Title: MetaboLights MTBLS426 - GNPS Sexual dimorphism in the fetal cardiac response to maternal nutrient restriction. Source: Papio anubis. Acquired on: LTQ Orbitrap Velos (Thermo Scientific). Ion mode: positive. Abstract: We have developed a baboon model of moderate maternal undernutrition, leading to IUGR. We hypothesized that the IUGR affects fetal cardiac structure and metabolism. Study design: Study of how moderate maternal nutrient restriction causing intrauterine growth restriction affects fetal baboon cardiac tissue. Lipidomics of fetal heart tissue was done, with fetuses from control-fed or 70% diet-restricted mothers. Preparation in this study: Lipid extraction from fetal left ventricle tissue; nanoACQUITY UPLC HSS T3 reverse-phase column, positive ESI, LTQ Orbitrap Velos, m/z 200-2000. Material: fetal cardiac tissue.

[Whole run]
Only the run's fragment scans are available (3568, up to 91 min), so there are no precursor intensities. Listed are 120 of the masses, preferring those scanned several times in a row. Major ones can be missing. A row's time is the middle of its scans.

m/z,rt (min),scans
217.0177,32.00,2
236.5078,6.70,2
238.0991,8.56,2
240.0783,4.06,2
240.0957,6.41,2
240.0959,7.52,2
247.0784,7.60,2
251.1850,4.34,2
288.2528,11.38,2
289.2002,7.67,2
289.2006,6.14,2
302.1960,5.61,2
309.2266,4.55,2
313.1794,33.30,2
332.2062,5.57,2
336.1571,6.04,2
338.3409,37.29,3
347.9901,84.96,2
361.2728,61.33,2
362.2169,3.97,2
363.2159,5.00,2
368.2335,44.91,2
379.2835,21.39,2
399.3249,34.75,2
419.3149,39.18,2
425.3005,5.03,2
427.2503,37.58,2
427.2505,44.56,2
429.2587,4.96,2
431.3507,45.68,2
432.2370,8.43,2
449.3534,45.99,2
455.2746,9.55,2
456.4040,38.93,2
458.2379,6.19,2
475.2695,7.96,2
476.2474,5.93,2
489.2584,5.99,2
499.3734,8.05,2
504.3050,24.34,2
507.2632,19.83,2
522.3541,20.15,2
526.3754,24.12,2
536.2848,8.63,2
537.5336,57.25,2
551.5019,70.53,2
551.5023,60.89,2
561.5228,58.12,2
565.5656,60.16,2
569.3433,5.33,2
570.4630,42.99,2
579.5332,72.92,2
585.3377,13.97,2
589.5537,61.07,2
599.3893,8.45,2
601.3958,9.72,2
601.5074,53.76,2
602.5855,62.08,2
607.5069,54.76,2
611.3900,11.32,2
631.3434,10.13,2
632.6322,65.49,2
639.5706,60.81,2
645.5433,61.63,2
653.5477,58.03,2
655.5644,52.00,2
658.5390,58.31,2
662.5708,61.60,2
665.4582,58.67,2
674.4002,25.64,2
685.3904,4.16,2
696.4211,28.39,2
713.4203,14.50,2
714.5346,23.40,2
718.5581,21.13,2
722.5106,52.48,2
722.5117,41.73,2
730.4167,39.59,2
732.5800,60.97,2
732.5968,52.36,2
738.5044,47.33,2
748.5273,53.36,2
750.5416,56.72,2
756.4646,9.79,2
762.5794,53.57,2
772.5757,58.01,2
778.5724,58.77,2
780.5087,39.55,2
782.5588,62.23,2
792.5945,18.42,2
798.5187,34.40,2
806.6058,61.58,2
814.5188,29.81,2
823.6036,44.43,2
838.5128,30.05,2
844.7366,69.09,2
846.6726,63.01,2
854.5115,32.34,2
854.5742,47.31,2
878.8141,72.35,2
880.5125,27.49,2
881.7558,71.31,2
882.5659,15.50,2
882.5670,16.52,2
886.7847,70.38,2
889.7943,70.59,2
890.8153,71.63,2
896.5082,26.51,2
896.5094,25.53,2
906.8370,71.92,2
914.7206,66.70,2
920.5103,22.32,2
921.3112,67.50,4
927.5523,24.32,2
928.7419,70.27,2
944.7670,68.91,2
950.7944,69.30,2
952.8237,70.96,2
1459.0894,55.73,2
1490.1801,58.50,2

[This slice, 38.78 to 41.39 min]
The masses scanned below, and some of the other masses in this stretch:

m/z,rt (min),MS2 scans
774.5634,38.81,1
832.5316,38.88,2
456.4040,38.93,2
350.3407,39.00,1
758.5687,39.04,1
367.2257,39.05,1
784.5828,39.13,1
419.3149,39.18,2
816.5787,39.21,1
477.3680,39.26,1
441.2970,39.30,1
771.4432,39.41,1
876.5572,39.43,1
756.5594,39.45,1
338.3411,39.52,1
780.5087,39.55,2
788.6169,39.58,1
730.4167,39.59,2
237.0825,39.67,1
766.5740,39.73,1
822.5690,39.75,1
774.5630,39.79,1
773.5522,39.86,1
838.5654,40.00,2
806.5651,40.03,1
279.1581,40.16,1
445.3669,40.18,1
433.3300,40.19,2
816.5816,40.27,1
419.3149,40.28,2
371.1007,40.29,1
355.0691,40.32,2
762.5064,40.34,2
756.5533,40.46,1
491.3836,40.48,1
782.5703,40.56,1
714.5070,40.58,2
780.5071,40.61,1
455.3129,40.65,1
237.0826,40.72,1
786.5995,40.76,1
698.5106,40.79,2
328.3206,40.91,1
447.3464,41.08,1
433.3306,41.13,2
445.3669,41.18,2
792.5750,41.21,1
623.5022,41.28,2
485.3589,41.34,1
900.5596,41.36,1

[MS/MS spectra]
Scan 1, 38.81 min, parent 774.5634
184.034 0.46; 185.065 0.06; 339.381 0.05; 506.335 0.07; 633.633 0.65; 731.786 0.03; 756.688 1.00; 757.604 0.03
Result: Tentative composition C42H81NO9P+. Some main peaks are unassigned, so the spectrum may be mixed.

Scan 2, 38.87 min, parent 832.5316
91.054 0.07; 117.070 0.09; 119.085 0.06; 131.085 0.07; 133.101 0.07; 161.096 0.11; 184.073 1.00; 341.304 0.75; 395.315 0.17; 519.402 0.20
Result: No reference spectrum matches. No formula scored well. Low-mass fragments fit 133.101 C10H13+, 131.085 C10H11+, 119.085 C9H11+, 117.070 C9H9+, 91.054 C7H7+.

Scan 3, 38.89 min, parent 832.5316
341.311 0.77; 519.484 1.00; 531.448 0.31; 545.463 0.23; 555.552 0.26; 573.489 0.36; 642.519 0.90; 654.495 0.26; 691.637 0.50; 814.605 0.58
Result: Tentative composition C43H79NO12P+.

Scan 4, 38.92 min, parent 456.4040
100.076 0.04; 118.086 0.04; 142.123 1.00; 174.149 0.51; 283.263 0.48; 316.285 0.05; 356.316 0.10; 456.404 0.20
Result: Tentative composition C27H54NO4+. Confidence 0.62.
Fragment ions:
  100.076 C5H10NO+
  118.086 C5H12NO2+
  142.123 C8H16NO+
  174.149 C9H20NO2+
  283.263 C18H35O2+ (loss of C9H19NO2)
  316.285 C18H38NO3+ (loss of C9H16O)
  356.316 C21H42NO3+ (loss of C6H12O)
  456.404 C27H54NO4+ (precursor)

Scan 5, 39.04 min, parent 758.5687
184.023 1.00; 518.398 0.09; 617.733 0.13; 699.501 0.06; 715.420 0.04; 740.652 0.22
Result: Tentative composition C42H81NO8P+. Confidence 0.55.
Fragment ions:
  184.023 C7H6NO5+
  518.398 C28H57NO5P+

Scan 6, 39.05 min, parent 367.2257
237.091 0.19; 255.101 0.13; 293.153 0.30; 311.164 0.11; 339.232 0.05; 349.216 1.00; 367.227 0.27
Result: Composition C24H31O3+; not identified further. Confidence 0.99.
Fragment ions:
  237.091 C16H13O2+ (loss of C8H18O)
  255.101 C16H15O3+ (loss of C8H16)
  293.153 C20H21O2+ (loss of C4H10O)
  311.164 C20H23O3+ (loss of C4H8)
  339.232 C23H31O2+ (loss of CO)
  349.216 C24H29O2+ (loss of H2O)
  367.227 C24H31O3+ (precursor)

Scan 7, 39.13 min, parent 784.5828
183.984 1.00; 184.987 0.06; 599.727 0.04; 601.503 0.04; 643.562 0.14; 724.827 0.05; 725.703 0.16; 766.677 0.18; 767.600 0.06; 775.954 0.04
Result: Tentative composition C44H83NO8P+. Some main peaks are unassigned, so the spectrum may be mixed.

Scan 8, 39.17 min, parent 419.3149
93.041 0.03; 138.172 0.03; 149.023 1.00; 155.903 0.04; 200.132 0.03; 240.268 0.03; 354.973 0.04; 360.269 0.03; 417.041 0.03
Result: C26H43O4+; most likely C26H42O4 as [M+H]+. No structure assigned. Confidence 0.70. Likely class: Benzene and substituted derivatives.
Fragment ions:
  149.023 C8H5O3+
Candidates for C26H42O4 [M+H]+, with the chance of each:
  Diisononyl phthalate, CC(C)CCCCCCOC(=O)c1ccccc1C(=O)OCCCCCCC(C)C 0.26
  Octyl decyl phthalate, CCCCCCCCCCOC(=O)c1ccccc1C(=O)OCCCCCCCC 0.05
  1-O-dodecyl 2-O-(4-methylpentyl) benzene-1,2-dicarboxylate, CCCCCCCCCCCCOC(=O)c1ccccc1C(=O)OCCCC(C)C 0.04
  Dinonyl phthalate, CCCCCCCCCOC(=O)c1ccccc1C(=O)OCCCCCCCCC 0.03
  something else 0.62

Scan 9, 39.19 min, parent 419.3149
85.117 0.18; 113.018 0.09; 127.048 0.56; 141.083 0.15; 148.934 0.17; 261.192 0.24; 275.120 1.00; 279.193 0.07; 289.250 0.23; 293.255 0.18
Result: Tentative composition C26H43O4+. This scan alone may not settle the call. Some main peaks are unassigned, so the spectrum may be mixed.

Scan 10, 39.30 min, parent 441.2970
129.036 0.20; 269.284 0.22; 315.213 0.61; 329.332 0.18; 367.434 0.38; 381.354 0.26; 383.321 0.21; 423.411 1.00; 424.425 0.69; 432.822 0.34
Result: Tentative composition C26H42NaO4+. This ion alone may not settle the call.

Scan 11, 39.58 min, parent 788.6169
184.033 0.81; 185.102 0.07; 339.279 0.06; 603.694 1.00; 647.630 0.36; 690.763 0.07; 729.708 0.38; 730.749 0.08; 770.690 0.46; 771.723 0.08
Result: Tentative composition C44H87NO8P+. This scan alone may not settle the call. Some main peaks are unassigned, so the spectrum may be mixed.

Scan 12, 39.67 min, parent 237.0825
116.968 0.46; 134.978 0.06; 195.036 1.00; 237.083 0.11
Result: Reads as inorganic or metal-containing ion. Confidence 0.93.

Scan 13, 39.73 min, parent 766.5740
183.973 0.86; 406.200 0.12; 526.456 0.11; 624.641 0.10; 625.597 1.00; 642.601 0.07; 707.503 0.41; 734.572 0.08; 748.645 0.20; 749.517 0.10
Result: Tentative composition C44H81NO7P+. This ion alone may not settle the call.

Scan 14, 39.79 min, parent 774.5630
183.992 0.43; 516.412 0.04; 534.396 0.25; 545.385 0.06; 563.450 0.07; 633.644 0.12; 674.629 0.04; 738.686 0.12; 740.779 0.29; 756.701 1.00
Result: Tentative composition C42H81NO9P+. Some main peaks are unassigned, so the spectrum may be mixed.

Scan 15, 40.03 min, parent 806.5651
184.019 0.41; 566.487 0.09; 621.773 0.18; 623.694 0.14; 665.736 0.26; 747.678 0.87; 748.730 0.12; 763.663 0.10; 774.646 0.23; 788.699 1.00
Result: Tentative composition C46H81NO8P+. This scan alone may not settle the call. Some main peaks are unassigned, so the spectrum may be mixed.

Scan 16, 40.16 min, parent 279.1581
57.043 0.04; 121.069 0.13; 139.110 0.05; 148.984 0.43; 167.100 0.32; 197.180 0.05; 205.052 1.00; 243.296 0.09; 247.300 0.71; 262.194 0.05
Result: Composition C16H23O4+; not identified further. This scan alone may not settle the call. Some main peaks are unassigned, so the spectrum may be mixed.

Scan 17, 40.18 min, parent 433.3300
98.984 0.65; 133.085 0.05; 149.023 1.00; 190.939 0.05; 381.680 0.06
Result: C27H45O4+; most likely C27H44O4 as [M+H]+. No structure assigned. Confidence 0.81. Likely class: Benzene and substituted derivatives.
Fragment ions:
  149.023 C8H5O3+
Candidates for C27H44O4 [M+H]+, with the chance of each:
  2-O-decyl 1-O-nonyl benzene-1,2-dicarboxylate, CCCCCCCCCCOC(=O)c1ccccc1C(=O)OCCCCCCCCC 0.13
  something else 0.87

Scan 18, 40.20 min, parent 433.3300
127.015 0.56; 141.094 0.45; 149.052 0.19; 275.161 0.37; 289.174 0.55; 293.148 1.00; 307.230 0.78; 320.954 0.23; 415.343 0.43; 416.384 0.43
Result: Tentative composition C27H45O4+. This scan alone may not settle the call. Some main peaks are unassigned, so the spectrum may be mixed.

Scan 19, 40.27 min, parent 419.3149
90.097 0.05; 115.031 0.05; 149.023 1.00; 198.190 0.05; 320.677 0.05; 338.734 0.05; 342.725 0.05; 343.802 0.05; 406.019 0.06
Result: C26H43O4+; most likely C26H42O4 as [M+H]+. No structure assigned. Confidence 0.70. Likely class: Benzene and substituted derivatives.
Fragment ions:
  149.023 C8H5O3+
Candidates for C26H42O4 [M+H]+, with the chance of each:
  Diisononyl phthalate, CC(C)CCCCCCOC(=O)c1ccccc1C(=O)OCCCCCCC(C)C 0.24
  Octyl decyl phthalate, CCCCCCCCCCOC(=O)c1ccccc1C(=O)OCCCCCCCC 0.05
  1-O-dodecyl 2-O-(4-methylpentyl) benzene-1,2-dicarboxylate, CCCCCCCCCCCCOC(=O)c1ccccc1C(=O)OCCCC(C)C 0.04
  Dinonyl phthalate, CCCCCCCCCOC(=O)c1ccccc1C(=O)OCCCCCCCCC 0.04
  something else 0.63

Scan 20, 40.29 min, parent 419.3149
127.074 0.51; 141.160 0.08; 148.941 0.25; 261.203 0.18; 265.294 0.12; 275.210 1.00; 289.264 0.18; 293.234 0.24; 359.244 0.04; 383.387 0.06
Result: Tentative composition C26H43O4+. This scan alone may not settle the call. Some main peaks are unassigned, so the spectrum may be mixed.

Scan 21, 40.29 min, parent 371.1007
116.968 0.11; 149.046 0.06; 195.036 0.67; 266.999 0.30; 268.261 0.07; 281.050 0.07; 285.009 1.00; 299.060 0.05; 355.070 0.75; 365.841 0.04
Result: Reads as siloxane background ion. Confidence 0.95.

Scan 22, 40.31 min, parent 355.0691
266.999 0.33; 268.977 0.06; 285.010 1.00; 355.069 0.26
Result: Reads as siloxane background ion. Confidence 0.95.

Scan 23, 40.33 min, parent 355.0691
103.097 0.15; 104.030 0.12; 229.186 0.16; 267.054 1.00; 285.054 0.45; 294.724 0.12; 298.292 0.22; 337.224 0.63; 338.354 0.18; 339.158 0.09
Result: Reads as siloxane background ion. This scan alone may not settle the call. Confidence 0.93.

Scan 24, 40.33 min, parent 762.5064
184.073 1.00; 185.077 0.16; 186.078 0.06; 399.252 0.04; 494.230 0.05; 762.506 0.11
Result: Tentative composition C43H73NO8P+. Confidence 0.58. Likely class: Glycerophospholipids.
Fragment ions:
  184.073 C5H15NO4P+
  494.230 C25H37NO7P+
  762.506 C43H73NO8P+ (precursor)

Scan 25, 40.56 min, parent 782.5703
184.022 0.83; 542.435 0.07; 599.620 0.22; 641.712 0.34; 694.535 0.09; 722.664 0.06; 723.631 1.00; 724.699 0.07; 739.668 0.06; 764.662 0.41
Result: Tentative composition C44H81NO8P+. This scan alone may not settle the call. Some main peaks are unassigned, so the spectrum may be mixed.

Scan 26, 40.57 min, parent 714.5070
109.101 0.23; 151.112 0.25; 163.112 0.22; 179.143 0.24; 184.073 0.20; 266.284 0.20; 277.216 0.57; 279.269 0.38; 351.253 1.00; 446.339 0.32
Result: Composition C39H73NO8P+; not identified further. Confidence 1.00. Likely class: Glycerophospholipids.
Fragment ions:
  109.101 C8H13+
  151.112 C10H15O+
  163.112 C11H15O+
  179.143 C12H19O+
  184.073 C5H15NO4P+
  266.284 C18H36N+
  277.216 C18H29O2+
  279.269 C19H35O+
  351.253 C21H35O4+
  446.339 C24H49NO4P+

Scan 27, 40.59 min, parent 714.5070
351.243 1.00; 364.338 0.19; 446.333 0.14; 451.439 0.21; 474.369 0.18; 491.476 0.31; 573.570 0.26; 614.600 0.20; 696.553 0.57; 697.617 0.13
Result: Composition C39H73NO8P+; not identified further. Confidence 0.98. Likely class: Glycerophospholipids. This scan alone may not settle the call.
Fragment ions:
  474.369 C26H53NO4P+

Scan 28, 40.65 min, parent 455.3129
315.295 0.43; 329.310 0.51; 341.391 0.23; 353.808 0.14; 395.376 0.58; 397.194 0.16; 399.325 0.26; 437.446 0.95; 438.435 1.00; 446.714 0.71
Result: Tentative composition C27H44NaO4+. This scan alone may not settle the call. Some main peaks are unassigned, so the spectrum may be mixed.

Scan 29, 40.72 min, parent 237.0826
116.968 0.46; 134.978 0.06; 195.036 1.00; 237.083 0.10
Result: Reads as inorganic or metal-containing ion. Confidence 0.93.

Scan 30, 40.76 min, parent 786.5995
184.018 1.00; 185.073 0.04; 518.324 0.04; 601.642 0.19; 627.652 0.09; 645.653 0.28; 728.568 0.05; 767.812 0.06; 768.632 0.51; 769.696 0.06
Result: Tentative composition C44H85NO8P+. Some main peaks are unassigned, so the spectrum may be mixed.

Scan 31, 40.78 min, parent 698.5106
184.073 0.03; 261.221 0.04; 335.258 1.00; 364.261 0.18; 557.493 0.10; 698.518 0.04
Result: C39H73NO7P+; most likely C39H72NO7P as [M+H]+. No structure assigned. Confidence 0.97. Likely class: Glycerophospholipids.
Fragment ions:
  335.258 C21H35O3+
  364.261 C18H39NO4P+
  557.493 C37H65O3+ (loss of C2H8NO4P)
  698.518 C39H73NO7P+ (precursor)

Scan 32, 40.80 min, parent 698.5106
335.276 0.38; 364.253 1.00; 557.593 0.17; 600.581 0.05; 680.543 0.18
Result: Composition C39H73NO7P+; not identified further. Confidence 0.98. Likely class: Glycerophospholipids. This scan alone may not settle the call.

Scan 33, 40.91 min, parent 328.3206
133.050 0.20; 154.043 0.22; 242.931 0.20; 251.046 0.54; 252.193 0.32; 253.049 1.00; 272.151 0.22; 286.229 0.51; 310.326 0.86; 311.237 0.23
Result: Tentative composition C20H42NO2+. Some main peaks are unassigned, so the spectrum may be mixed.

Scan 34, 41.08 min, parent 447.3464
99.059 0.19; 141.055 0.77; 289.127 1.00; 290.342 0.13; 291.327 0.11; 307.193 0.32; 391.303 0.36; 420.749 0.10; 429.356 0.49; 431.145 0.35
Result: Tentative composition C28H47O4+. Some main peaks are unassigned, so the spectrum may be mixed.

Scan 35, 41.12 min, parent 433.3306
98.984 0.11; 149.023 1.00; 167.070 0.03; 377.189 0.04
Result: Tentative composition C27H45O4+. This ion alone may not settle the call. Confidence 0.64.
Fragment ions:
  149.023 C8H5O3+

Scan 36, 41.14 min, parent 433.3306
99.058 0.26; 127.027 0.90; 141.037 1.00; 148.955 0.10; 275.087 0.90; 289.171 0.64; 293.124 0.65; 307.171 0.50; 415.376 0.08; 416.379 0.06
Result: Tentative composition C27H45O4+. This scan alone may not settle the call. Some main peaks are unassigned, so the spectrum may be mixed.

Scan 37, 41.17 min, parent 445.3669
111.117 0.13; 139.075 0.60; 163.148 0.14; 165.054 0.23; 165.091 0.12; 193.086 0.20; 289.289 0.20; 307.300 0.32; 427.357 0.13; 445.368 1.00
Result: Composition C29H49O3+; not identified further. Confidence 0.91.
Fragment ions:
  111.117 C8H15+
  139.075 C8H11O2+
  163.148 C12H19+
  165.054 C9H9O3+
  165.091 C10H13O2+
  193.086 C11H13O3+
  289.289 C21H37+ (loss of C8H12O3)
  307.300 C21H39O+ (loss of C8H10O2)
  427.357 C29H47O2+ (loss of H2O)
  445.368 C29H49O3+ (precursor)

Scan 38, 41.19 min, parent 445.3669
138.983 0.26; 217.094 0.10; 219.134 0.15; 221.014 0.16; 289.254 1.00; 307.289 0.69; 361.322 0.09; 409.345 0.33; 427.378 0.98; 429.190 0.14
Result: Tentative composition C29H49O3+. This scan alone may not settle the call. Some main peaks are unassigned, so the spectrum may be mixed.

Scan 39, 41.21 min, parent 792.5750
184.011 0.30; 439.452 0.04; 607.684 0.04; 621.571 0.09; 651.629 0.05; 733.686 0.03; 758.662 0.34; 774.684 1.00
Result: Tentative composition C42H83NO10P+. This scan alone may not settle the call. Some main peaks are unassigned, so the spectrum may be mixed.

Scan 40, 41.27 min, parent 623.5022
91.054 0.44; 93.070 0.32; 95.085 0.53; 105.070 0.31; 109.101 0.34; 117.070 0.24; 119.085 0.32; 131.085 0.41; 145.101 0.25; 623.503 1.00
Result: C41H67O4+; most likely C41H68O5 as [M+H-H2O]+. No structure assigned. Confidence 0.96. Likely class: Glycerolipids.
Fragment ions:
  91.054 C7H7+
  93.070 C7H9+
  95.085 C7H11+
  105.070 C8H9+
  109.101 C8H13+
  117.070 C9H9+
  119.085 C9H11+
  131.085 C10H11+
  145.101 C11H13+
  623.503 C41H67O4+ (precursor)

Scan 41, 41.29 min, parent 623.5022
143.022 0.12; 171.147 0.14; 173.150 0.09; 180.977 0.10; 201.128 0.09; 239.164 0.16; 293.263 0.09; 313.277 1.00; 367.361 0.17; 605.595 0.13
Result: Composition C41H67O4+; not identified further. This scan alone may not settle the call.

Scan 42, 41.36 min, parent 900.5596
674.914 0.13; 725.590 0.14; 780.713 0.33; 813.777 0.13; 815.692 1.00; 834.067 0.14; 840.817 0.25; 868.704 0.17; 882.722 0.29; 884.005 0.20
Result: Tentative composition C47H83NO13P+. This ion alone may not settle the call. Some main peaks are unassigned, so the spectrum may be mixed.

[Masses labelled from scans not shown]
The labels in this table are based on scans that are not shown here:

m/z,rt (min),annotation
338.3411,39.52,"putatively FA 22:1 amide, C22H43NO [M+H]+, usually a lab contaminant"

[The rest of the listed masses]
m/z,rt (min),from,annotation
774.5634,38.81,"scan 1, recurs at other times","tentatively C42H81NO9P+ (the spectrum may be mixed) (perhaps background, or a peak's tail)"
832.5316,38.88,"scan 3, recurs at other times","tentatively C43H79NO12P+ (perhaps background, or a peak's tail)"
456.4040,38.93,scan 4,tentatively C27H54NO4+
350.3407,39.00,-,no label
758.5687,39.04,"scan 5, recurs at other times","tentatively C42H81NO8P+ (perhaps background, or a peak's tail)"
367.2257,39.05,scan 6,C24H31O3+
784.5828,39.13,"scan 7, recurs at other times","tentatively C44H83NO8P+ (the spectrum may be mixed) (perhaps background, or a peak's tail)"
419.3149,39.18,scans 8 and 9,probably C26H42O4 [M+H]+
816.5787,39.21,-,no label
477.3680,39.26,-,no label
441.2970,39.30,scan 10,tentatively C26H42NaO4+
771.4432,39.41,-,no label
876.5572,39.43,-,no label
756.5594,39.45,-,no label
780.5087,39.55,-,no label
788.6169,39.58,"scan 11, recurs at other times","tentatively C44H87NO8P+ (the spectrum may be mixed) (perhaps background, or a peak's tail)"
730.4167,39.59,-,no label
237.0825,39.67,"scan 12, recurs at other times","probably an inorganic or metal-containing ion (perhaps background, or a peak's tail)"
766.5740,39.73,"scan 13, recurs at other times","tentatively C44H81NO7P+ (perhaps background, or a peak's tail)"
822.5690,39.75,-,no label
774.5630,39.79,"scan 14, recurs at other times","tentatively C42H81NO9P+ (the spectrum may be mixed) (perhaps background, or a peak's tail)"
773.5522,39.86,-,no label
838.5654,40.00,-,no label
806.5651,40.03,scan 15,tentatively C46H81NO8P+ (the spectrum may be mixed)
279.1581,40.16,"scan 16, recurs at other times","probably C16H23O4+ (the spectrum may be mixed) (perhaps background, or a peak's tail)"
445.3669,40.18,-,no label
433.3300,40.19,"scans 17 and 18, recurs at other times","probably C27H44O4 [M+H]+ (perhaps background, or a peak's tail)"
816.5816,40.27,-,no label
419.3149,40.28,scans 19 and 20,probably C26H42O4 [M+H]+
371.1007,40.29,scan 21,probably a siloxane background ion
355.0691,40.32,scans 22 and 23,probably a siloxane background ion
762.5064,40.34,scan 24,tentatively C43H73NO8P+
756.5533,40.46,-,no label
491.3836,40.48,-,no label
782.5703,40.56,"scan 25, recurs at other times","tentatively C44H81NO8P+ (the spectrum may be mixed) (perhaps background, or a peak's tail)"
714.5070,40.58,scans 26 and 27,C39H73NO8P+
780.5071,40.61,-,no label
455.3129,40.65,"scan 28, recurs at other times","tentatively C27H44NaO4+ (the spectrum may be mixed) (perhaps background, or a peak's tail)"
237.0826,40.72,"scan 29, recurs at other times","probably an inorganic or metal-containing ion (perhaps background, or a peak's tail)"
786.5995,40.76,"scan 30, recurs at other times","tentatively C44H85NO8P+ (the spectrum may be mixed) (perhaps background, or a peak's tail)"
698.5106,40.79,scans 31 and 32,probably C39H72NO7P [M+H]+
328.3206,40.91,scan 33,tentatively C20H42NO2+ (the spectrum may be mixed)
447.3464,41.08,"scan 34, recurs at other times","tentatively C28H47O4+ (the spectrum may be mixed) (perhaps background, or a peak's tail)"
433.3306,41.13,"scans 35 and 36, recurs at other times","tentatively C27H45O4+ (perhaps background, or a peak's tail)"
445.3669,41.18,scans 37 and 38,C29H49O3+
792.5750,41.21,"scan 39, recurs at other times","tentatively C42H83NO10P+ (the spectrum may be mixed) (perhaps background, or a peak's tail)"
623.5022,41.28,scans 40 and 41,probably C41H68O5 [M+H-H2O]+
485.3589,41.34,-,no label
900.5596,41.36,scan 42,tentatively C47H83NO13P+ (the spectrum may be mixed)